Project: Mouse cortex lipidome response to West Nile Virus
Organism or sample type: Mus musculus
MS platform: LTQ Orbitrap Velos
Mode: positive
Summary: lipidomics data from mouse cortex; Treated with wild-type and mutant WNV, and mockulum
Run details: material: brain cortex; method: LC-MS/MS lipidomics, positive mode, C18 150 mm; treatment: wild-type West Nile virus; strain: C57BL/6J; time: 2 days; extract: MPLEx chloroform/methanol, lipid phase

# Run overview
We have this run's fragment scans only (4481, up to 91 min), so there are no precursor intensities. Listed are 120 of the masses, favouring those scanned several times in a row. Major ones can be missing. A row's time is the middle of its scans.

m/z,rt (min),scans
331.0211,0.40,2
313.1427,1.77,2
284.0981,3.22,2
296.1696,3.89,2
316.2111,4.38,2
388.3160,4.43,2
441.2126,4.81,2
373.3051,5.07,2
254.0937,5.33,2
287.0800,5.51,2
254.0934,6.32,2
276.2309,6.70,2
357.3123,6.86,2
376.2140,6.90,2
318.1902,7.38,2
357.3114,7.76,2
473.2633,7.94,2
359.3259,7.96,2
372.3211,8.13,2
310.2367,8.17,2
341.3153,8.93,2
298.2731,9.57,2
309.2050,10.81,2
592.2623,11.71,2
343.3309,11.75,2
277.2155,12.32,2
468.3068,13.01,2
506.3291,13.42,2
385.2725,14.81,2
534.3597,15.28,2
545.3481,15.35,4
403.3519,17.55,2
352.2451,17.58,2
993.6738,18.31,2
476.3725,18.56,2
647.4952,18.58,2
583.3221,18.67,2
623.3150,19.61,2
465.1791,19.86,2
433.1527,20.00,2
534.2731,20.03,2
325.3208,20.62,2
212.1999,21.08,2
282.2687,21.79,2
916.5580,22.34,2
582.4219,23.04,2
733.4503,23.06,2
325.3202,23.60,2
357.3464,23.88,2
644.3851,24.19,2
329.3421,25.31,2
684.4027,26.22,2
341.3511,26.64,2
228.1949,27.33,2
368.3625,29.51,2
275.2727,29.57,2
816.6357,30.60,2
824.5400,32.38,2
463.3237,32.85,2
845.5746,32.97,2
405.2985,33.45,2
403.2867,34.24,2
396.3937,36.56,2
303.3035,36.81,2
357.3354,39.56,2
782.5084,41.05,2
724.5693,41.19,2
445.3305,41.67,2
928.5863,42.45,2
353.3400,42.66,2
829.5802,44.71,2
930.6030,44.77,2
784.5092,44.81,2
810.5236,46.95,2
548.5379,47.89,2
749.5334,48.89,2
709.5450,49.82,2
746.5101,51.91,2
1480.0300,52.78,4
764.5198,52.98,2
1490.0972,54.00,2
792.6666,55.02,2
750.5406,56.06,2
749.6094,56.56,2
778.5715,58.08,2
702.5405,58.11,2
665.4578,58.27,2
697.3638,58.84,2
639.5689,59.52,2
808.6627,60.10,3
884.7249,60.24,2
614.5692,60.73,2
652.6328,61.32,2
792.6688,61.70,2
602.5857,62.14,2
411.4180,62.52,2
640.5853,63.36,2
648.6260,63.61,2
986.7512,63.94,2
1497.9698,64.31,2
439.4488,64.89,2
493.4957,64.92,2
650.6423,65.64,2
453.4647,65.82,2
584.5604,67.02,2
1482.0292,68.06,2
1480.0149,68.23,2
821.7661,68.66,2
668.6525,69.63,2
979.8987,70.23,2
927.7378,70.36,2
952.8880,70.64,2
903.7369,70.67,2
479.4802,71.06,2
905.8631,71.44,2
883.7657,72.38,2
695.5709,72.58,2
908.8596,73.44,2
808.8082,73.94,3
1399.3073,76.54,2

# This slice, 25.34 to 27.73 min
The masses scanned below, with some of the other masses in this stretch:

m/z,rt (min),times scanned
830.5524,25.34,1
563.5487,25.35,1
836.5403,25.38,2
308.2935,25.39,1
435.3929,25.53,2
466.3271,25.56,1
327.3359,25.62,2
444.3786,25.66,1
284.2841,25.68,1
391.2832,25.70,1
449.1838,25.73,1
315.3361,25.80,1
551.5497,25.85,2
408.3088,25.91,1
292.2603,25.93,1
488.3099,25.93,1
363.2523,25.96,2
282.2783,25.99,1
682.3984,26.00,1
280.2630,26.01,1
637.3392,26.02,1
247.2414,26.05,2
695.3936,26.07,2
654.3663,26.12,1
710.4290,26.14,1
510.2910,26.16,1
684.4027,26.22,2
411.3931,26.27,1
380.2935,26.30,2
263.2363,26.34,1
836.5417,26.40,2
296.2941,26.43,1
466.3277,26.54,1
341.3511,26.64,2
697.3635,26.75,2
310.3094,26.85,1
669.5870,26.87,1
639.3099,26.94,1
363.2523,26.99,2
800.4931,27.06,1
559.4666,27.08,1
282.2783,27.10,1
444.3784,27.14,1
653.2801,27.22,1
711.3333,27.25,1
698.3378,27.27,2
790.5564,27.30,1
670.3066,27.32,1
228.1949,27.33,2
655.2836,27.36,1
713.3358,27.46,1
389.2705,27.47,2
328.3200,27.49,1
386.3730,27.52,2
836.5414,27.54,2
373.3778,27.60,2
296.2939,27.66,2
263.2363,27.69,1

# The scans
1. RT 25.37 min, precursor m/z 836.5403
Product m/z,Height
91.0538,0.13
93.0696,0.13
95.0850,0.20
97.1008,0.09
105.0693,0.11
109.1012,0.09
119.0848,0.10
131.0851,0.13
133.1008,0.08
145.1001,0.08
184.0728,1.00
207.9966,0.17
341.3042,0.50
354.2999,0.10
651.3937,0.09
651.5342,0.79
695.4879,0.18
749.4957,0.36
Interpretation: [M+H]+ of PS 40:6, C46H78NO10P (rule-based lipid annotation).
Peak formulas, by exact mass:
- m/z 91.0538 C7H7+
- m/z 93.0696 C7H9+
- m/z 95.0850 C7H11+
- m/z 97.1008 C7H13+
- m/z 105.0693 C8H9+
- m/z 109.1012 C8H13+
- m/z 119.0848 C9H11+
- m/z 131.0851 C10H11+
- m/z 133.1008 C10H13+
- m/z 145.1001 C11H13+
- m/z 341.3042 C21H41O3+
- m/z 354.2999 C21H40NO3+

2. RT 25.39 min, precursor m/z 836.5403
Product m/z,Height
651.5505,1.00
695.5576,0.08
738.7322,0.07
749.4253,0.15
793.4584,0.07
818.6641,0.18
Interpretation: Lipid PS 40:6 (C46H78NO10P, [M+H]+); chains and positions are not fixed. A better scan would help confirm this. Confidence 0.92.
Peak formulas, by exact mass:
- m/z 695.5576 C45H75O5+

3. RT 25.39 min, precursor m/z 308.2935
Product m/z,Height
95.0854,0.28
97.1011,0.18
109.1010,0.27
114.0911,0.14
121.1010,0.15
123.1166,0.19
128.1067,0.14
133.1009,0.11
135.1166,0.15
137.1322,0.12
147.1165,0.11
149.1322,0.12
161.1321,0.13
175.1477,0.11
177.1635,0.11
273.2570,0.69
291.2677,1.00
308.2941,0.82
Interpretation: Ion C20H38NO+, likely [M+H]+ of C20H37NO; structure open. Confidence 0.84.
Peak formulas, by exact mass:
- m/z 95.0854 C7H11+
- m/z 97.1011 C7H13+
- m/z 109.1010 C8H13+
- m/z 114.0911 C6H12NO+
- m/z 121.1010 C9H13+
- m/z 123.1166 C9H15+
- m/z 128.1067 C7H14NO+
- m/z 133.1009 C10H13+
- m/z 135.1166 C10H15+
- m/z 137.1322 C10H17+
- m/z 147.1165 C11H15+
- m/z 149.1322 C11H17+
- m/z 161.1321 C12H17+
- m/z 177.1635 C13H21+
- m/z 273.2570 C20H33+ (loss of H2O + NH3)
- m/z 291.2677 C20H35O+ (loss of NH3)
- m/z 308.2941 C20H38NO+ precursor

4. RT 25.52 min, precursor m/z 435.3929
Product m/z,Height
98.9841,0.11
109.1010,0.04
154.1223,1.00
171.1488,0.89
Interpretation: Composition C27H51N2O2+; not identified further. Confidence 1.00.
Peak formulas, by exact mass:
- m/z 109.1010 C8H13+
- m/z 154.1223 C9H16NO+
- m/z 171.1488 C9H19N2O+

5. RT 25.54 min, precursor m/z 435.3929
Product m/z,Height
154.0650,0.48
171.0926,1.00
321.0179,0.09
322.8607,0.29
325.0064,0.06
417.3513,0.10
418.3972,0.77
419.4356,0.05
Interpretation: Composition C27H51N2O2+; not identified further. A better scan would help confirm this.

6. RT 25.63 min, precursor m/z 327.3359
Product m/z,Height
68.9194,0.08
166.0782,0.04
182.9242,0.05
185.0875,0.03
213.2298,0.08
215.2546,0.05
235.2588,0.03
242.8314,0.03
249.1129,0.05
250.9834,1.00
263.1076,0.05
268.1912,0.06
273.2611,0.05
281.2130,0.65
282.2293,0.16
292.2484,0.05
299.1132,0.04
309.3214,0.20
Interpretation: Composition C20H43N2O+; not identified further. A better scan would help confirm this. Much of the strong signal is not assigned to this ion.

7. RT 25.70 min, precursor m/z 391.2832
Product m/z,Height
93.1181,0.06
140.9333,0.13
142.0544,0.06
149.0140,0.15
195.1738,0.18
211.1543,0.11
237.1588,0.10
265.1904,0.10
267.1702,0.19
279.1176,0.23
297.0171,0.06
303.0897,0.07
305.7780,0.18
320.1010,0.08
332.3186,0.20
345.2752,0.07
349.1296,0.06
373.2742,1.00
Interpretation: Composition C24H39O4+; not identified further.

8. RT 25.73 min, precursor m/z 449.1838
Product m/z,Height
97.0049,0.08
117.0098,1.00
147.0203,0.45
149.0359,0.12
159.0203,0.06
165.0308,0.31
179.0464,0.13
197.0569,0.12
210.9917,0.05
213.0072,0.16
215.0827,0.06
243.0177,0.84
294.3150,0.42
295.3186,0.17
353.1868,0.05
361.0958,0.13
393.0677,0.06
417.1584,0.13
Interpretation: Ion formula probably C20H35O7P2+. Confidence 0.58.
Peak formulas, by exact mass:
- m/z 97.0049 CH6O3P+
- m/z 147.0203 C5H8O3P+
- m/z 149.0359 C5H10O3P+
- m/z 159.0203 C6H8O3P+
- m/z 165.0308 C5H10O4P+
- m/z 179.0464 C6H12O4P+
- m/z 210.9917 C5H9O5P2+
- m/z 213.0072 C5H11O5P2+
- m/z 215.0827 C10H16O3P+
- m/z 243.0177 C6H13O6P2+
- m/z 353.1868 C19H30O4P+ (loss of CH5O3P)
- m/z 361.0958 C15H23O6P2+ (loss of C5H12O)
- m/z 417.1584 C19H31O6P2+ (loss of CH4O)

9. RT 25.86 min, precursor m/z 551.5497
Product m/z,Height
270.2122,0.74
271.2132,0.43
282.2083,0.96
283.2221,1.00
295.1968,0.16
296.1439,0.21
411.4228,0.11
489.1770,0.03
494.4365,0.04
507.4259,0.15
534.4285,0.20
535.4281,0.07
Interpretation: Ion formula probably C35H71N2O2+. A better scan would help confirm this. Much of the strong signal is not assigned to this ion.

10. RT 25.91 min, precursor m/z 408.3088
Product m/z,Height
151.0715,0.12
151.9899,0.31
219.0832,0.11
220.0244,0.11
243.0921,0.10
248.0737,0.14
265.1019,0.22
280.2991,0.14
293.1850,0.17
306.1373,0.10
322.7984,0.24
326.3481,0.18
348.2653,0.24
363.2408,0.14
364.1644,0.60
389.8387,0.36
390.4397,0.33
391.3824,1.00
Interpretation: Ion formula probably C24H42NO4+. A better scan would help confirm this.

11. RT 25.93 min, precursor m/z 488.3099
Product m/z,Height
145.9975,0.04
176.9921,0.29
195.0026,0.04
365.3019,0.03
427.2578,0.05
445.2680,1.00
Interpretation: Likely the lipid LPE O-18:1 (C23H48NO6P, [M+Na]+). Confidence 0.72.
Peak formulas, by exact mass:
- m/z 176.9921 C3H7NaO5P+
- m/z 195.0026 C3H9NaO6P+
- m/z 427.2578 C21H41NaO5P+ (loss of C2H7NO)
- m/z 445.2680 C21H43NaO6P+ (loss of C2H5N)

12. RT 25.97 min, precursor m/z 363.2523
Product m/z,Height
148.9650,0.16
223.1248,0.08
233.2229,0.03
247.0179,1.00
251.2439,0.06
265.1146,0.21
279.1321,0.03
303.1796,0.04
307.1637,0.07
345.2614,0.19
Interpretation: Ion formula probably C22H35O4+. A better scan would help confirm this. Much of the strong signal is not assigned to this ion.

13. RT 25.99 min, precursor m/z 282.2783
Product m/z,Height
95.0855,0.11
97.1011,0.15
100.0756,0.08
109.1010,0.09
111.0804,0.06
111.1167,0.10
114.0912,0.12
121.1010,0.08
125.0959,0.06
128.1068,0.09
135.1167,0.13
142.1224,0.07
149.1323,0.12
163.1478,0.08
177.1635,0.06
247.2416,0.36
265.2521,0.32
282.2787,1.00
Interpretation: Tentatively the lipid FA 18:1 amide (C18H35NO, [M+H]+). Confidence 0.53.
Peak formulas, by exact mass:
- m/z 95.0855 C7H11+
- m/z 97.1011 C7H13+
- m/z 100.0756 C5H10NO+
- m/z 109.1010 C8H13+
- m/z 111.0804 C7H11O+
- m/z 111.1167 C8H15+
- m/z 114.0912 C6H12NO+
- m/z 121.1010 C9H13+
- m/z 125.0959 C8H13O+
- m/z 128.1068 C7H14NO+
- m/z 135.1167 C10H15+
- m/z 142.1224 C8H16NO+
- m/z 149.1323 C11H17+
- m/z 247.2416 C18H31+ (loss of H2O + NH3)
- m/z 265.2521 C18H33O+ (loss of NH3)
- m/z 282.2787 C18H36NO+ precursor

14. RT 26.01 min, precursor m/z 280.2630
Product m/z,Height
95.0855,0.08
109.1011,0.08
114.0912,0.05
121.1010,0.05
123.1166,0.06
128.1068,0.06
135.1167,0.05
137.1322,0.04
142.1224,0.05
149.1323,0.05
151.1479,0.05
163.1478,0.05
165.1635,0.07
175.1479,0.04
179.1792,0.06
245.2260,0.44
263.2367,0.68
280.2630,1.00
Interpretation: Composition C18H34NO+; not identified further. Confidence 1.00. Class: Fatty Acyls.
Peak formulas, by exact mass:
- m/z 95.0855 C7H11+
- m/z 109.1011 C8H13+
- m/z 114.0912 C6H12NO+
- m/z 121.1010 C9H13+
- m/z 123.1166 C9H15+
- m/z 128.1068 C7H14NO+
- m/z 135.1167 C10H15+
- m/z 137.1322 C10H17+
- m/z 142.1224 C8H16NO+
- m/z 149.1323 C11H17+
- m/z 151.1479 C11H19+
- m/z 163.1478 C12H19+
- m/z 165.1635 C12H21+
- m/z 179.1792 C13H23+
- m/z 245.2260 C18H29+ (loss of H2O + NH3)
- m/z 263.2367 C18H31O+ (loss of NH3)
- m/z 280.2630 C18H34NO+ precursor

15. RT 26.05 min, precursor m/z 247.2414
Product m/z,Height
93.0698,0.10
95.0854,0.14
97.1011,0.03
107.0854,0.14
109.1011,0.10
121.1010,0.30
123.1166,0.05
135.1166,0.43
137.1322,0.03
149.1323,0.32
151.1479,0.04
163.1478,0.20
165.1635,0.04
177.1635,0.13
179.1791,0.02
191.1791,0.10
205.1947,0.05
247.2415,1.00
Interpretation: Composition C18H31+; not identified further. Confidence 1.00.
Peak formulas, by exact mass:
- m/z 93.0698 C7H9+
- m/z 95.0854 C7H11+
- m/z 97.1011 C7H13+
- m/z 107.0854 C8H11+
- m/z 109.1011 C8H13+
- m/z 121.1010 C9H13+
- m/z 123.1166 C9H15+
- m/z 135.1166 C10H15+
- m/z 137.1322 C10H17+
- m/z 149.1323 C11H17+ (loss of C7H14)
- m/z 151.1479 C11H19+ (loss of C7H12)
- m/z 163.1478 C12H19+ (loss of C6H12)
- m/z 165.1635 C12H21+ (loss of C6H10)
- m/z 177.1635 C13H21+ (loss of C5H10)
- m/z 179.1791 C13H23+ (loss of C5H8)
- m/z 191.1791 C14H23+ (loss of C4H8)
- m/z 205.1947 C15H25+ (loss of C3H6)
- m/z 247.2415 C18H31+ precursor

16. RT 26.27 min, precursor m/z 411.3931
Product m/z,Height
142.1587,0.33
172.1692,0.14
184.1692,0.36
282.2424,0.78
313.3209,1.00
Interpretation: Ion C25H51N2O2+, likely [M+H]+ of C25H50N2O2; structure open. Confidence 0.72. Class: Fatty Acyls.
Peak formulas, by exact mass:
- m/z 142.1587 C9H20N+
- m/z 172.1692 C10H22NO+
- m/z 184.1692 C11H22NO+
- m/z 282.2424 C17H32NO2+
- m/z 313.3209 C19H41N2O+ (loss of C6H10O)

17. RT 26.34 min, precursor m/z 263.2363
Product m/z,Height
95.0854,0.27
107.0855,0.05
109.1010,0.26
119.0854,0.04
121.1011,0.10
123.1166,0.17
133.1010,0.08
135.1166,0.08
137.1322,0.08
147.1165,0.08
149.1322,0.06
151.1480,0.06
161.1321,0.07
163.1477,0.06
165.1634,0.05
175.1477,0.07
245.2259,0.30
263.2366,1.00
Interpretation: Composition C18H31O+; not identified further. Confidence 1.00. Class: Fatty Acyls.
Peak formulas, by exact mass:
- m/z 95.0854 C7H11+
- m/z 107.0855 C8H11+
- m/z 109.1010 C8H13+
- m/z 119.0854 C9H11+
- m/z 121.1011 C9H13+
- m/z 123.1166 C9H15+
- m/z 133.1010 C10H13+
- m/z 135.1166 C10H15+
- m/z 137.1322 C10H17+
- m/z 147.1165 C11H15+
- m/z 149.1322 C11H17+
- m/z 151.1480 C11H19+
- m/z 161.1321 C12H17+
- m/z 163.1477 C12H19+
- m/z 165.1634 C12H21+ (loss of C6H10O)
- m/z 175.1477 C13H19+ (loss of C5H12O)
- m/z 245.2259 C18H29+ (loss of H2O)
- m/z 263.2366 C18H31O+ precursor

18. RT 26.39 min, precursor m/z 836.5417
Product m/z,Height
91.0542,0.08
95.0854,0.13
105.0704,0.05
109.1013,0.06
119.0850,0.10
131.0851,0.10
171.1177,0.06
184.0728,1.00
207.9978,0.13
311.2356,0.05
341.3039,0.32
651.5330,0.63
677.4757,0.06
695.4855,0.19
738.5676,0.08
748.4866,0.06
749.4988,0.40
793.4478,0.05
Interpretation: Lipid: PS 40:6 (C46H78NO10P, [M+H]+).
Peak formulas, by exact mass:
- m/z 91.0542 C7H7+
- m/z 95.0854 C7H11+
- m/z 105.0704 C8H9+
- m/z 109.1013 C8H13+
- m/z 119.0850 C9H11+
- m/z 131.0851 C10H11+
- m/z 341.3039 C21H41O3+
- m/z 738.5676 C46H76NO6+ (loss of H3PO4)
- m/z 748.4866 C42H71NO8P+ (loss of C4H8O2)

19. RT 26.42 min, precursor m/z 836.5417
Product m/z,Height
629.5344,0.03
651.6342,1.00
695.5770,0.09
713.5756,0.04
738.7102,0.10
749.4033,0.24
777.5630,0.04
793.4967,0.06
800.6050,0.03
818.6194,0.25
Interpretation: Composition C46H79NO10P+; not identified further. A better scan would help confirm this. Much of the strong signal is not assigned to this ion.

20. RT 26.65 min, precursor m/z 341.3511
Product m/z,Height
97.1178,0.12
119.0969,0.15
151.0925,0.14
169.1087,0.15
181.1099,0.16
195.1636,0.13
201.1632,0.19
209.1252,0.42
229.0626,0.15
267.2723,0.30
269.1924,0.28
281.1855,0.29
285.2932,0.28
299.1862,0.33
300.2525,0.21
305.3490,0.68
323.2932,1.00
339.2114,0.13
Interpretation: No confident match or formula.

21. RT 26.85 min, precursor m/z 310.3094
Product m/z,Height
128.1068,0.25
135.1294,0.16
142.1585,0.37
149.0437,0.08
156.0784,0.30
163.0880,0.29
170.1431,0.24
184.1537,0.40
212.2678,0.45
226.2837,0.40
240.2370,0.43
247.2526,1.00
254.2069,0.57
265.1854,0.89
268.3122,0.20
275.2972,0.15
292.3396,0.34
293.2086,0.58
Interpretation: Ion formula probably C20H40NO+.

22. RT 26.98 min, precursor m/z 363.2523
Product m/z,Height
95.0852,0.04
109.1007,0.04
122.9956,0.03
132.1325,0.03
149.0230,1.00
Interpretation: Ion C22H35O4+, likely [M+H]+ of C22H34O4; structure open. Confidence 0.98. Class: Benzene and substituted derivatives.
Peak formulas, by exact mass:
- m/z 95.0852 C7H11+
- m/z 149.0230 C8H5O3+
Structure candidates for C22H34O4 [M+H]+, most likely first:
- Diheptyl phthalate, CCCCCCCOC(=O)c1ccccc1C(=O)OCCCCCCC 9%
- 2-tetradecoxycarbonylbenzoic acid, CCCCCCCCCCCCCCOC(=O)c1ccccc1C(=O)O 5%
- Diisoheptyl phthalate, CC(C)CCCCOC(=O)c1ccccc1C(=O)OCCCCC(C)C 4%
- not listed 82%

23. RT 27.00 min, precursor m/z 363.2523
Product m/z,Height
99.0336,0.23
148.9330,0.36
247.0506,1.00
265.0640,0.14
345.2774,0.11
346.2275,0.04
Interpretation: Composition C22H35O4+; not identified further. A better scan would help confirm this. Much of the strong signal is not assigned to this ion.

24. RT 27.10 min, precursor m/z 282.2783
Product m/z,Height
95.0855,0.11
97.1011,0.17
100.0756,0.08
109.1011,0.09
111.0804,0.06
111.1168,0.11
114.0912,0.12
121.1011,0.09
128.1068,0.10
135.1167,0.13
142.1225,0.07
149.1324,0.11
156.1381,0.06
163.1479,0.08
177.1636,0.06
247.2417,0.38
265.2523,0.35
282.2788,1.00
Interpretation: Tentatively the lipid FA 18:1 amide (C18H35NO, [M+H]+). Confidence 0.53.
Peak formulas, by exact mass:
- m/z 95.0855 C7H11+
- m/z 97.1011 C7H13+
- m/z 100.0756 C5H10NO+
- m/z 109.1011 C8H13+
- m/z 111.0804 C7H11O+
- m/z 111.1168 C8H15+
- m/z 114.0912 C6H12NO+
- m/z 121.1011 C9H13+
- m/z 128.1068 C7H14NO+
- m/z 135.1167 C10H15+
- m/z 142.1225 C8H16NO+
- m/z 149.1324 C11H17+
- m/z 156.1381 C9H18NO+
- m/z 247.2417 C18H31+ (loss of H2O + NH3)
- m/z 265.2523 C18H33O+ (loss of NH3)
- m/z 282.2788 C18H36NO+ precursor

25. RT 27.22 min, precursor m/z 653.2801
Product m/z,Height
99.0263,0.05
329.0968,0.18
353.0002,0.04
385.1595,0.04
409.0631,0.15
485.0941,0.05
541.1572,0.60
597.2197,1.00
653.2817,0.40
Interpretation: Precursor loses C4H8 to 597.2197. Formula candidates: C36H42N2NaO8+ 0.14.

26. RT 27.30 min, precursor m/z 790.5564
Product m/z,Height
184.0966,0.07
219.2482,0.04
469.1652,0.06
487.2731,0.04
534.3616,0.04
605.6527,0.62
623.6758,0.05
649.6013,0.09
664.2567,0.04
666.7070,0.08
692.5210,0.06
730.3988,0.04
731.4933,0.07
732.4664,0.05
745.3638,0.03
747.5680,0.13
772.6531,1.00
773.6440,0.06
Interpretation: Ion formula probably C42H81NO10P+. A better scan would help confirm this. Much of the strong signal is not assigned to this ion.

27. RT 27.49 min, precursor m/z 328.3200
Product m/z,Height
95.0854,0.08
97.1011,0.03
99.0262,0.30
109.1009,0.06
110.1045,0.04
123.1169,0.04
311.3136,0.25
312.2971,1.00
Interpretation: Ion formula probably C20H42NO2+. Much of the strong signal is not assigned to this ion.

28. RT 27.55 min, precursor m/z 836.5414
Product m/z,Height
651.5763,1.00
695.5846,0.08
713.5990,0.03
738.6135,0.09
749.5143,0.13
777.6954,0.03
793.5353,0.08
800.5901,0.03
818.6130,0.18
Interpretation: Composition C46H79NO10P+; not identified further. A better scan would help confirm this.

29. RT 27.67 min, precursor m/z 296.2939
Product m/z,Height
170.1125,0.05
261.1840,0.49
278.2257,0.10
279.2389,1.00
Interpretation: Composition C19H38NO+; not identified further. A better scan would help confirm this. Much of the strong signal is not assigned to this ion.

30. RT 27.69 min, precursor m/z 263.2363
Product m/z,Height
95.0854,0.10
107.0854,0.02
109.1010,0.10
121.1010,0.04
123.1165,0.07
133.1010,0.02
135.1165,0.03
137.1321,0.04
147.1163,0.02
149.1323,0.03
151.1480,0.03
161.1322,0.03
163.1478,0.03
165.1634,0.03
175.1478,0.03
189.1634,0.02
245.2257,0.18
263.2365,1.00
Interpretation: Composition C18H31O+; not identified further. Confidence 1.00. Class: Fatty Acyls.
Peak formulas, by exact mass:
- m/z 95.0854 C7H11+
- m/z 107.0854 C8H11+
- m/z 109.1010 C8H13+
- m/z 121.1010 C9H13+
- m/z 123.1165 C9H15+
- m/z 133.1010 C10H13+
- m/z 135.1165 C10H15+
- m/z 137.1321 C10H17+
- m/z 147.1163 C11H15+
- m/z 149.1323 C11H17+
- m/z 151.1480 C11H19+
- m/z 161.1322 C12H17+
- m/z 163.1478 C12H19+
- m/z 165.1634 C12H21+ (loss of C6H10O)
- m/z 175.1478 C13H19+ (loss of C5H12O)
- m/z 189.1634 C14H21+ (loss of C4H10O)
- m/z 245.2257 C18H29+ (loss of H2O)
- m/z 263.2365 C18H31O+ precursor

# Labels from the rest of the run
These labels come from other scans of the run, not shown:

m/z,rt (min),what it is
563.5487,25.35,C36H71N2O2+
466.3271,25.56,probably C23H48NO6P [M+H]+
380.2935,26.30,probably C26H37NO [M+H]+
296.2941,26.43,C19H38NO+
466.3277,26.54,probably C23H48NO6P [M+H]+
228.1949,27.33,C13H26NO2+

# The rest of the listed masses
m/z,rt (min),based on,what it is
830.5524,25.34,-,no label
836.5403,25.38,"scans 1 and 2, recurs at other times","PS 40:6, C46H78NO10P [M+H]+ (perhaps background, or a peak's tail)"
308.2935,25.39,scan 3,probably C20H37NO [M+H]+
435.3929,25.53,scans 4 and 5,C27H51N2O2+
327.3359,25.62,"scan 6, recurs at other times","probably C20H43N2O+ (the spectrum may be mixed) (perhaps background, or a peak's tail)"
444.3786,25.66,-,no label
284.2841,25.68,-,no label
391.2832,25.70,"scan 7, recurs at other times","probably C24H39O4+ (perhaps background, or a peak's tail)"
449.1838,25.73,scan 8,tentatively C20H35O7P2+
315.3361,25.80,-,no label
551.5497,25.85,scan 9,tentatively C35H71N2O2+ (the spectrum may be mixed)
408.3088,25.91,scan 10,tentatively C24H42NO4+
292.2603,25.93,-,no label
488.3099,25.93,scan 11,"likely LPE O-18:1, C23H48NO6P [M+Na]+"
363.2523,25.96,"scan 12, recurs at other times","tentatively C22H35O4+ (the spectrum may be mixed) (perhaps background, or a peak's tail)"
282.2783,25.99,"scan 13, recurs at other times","tentatively FA 18:1 amide, C18H35NO [M+H]+, usually a lab contaminant (perhaps background, or a peak's tail)"
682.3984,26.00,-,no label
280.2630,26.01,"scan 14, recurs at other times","C18H34NO+ (perhaps background, or a peak's tail)"
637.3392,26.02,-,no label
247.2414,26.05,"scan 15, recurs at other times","C18H31+ (perhaps background, or a peak's tail)"
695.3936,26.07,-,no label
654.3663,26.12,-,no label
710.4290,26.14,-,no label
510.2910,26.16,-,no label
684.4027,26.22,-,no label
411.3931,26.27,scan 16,probably C25H50N2O2 [M+H]+
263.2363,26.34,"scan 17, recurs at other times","C18H31O+ (perhaps background, or a peak's tail)"
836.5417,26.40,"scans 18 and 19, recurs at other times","PS 40:6, C46H78NO10P [M+H]+ (perhaps background, or a peak's tail)"
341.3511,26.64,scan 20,no label
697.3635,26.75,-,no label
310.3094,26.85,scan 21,tentatively C20H40NO+
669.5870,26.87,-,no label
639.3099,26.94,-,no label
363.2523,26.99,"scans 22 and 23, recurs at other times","probably C22H34O4 [M+H]+ (perhaps background, or a peak's tail)"
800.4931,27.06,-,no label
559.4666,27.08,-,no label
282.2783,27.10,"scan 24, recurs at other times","tentatively FA 18:1 amide, C18H35NO [M+H]+, usually a lab contaminant (perhaps background, or a peak's tail)"
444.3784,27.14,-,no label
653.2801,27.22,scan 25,no label
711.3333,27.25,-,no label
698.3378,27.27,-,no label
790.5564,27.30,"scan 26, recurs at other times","tentatively C42H81NO10P+ (the spectrum may be mixed) (perhaps background, or a peak's tail)"
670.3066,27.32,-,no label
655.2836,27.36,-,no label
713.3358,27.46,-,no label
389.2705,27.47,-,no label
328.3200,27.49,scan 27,tentatively C20H42NO2+ (the spectrum may be mixed)
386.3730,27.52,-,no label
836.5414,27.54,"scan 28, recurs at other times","probably C46H79NO10P+ (perhaps background, or a peak's tail)"
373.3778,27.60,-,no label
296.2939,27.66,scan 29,probably C19H38NO+ (the spectrum may be mixed)
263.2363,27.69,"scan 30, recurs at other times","C18H31O+ (perhaps background, or a peak's tail)"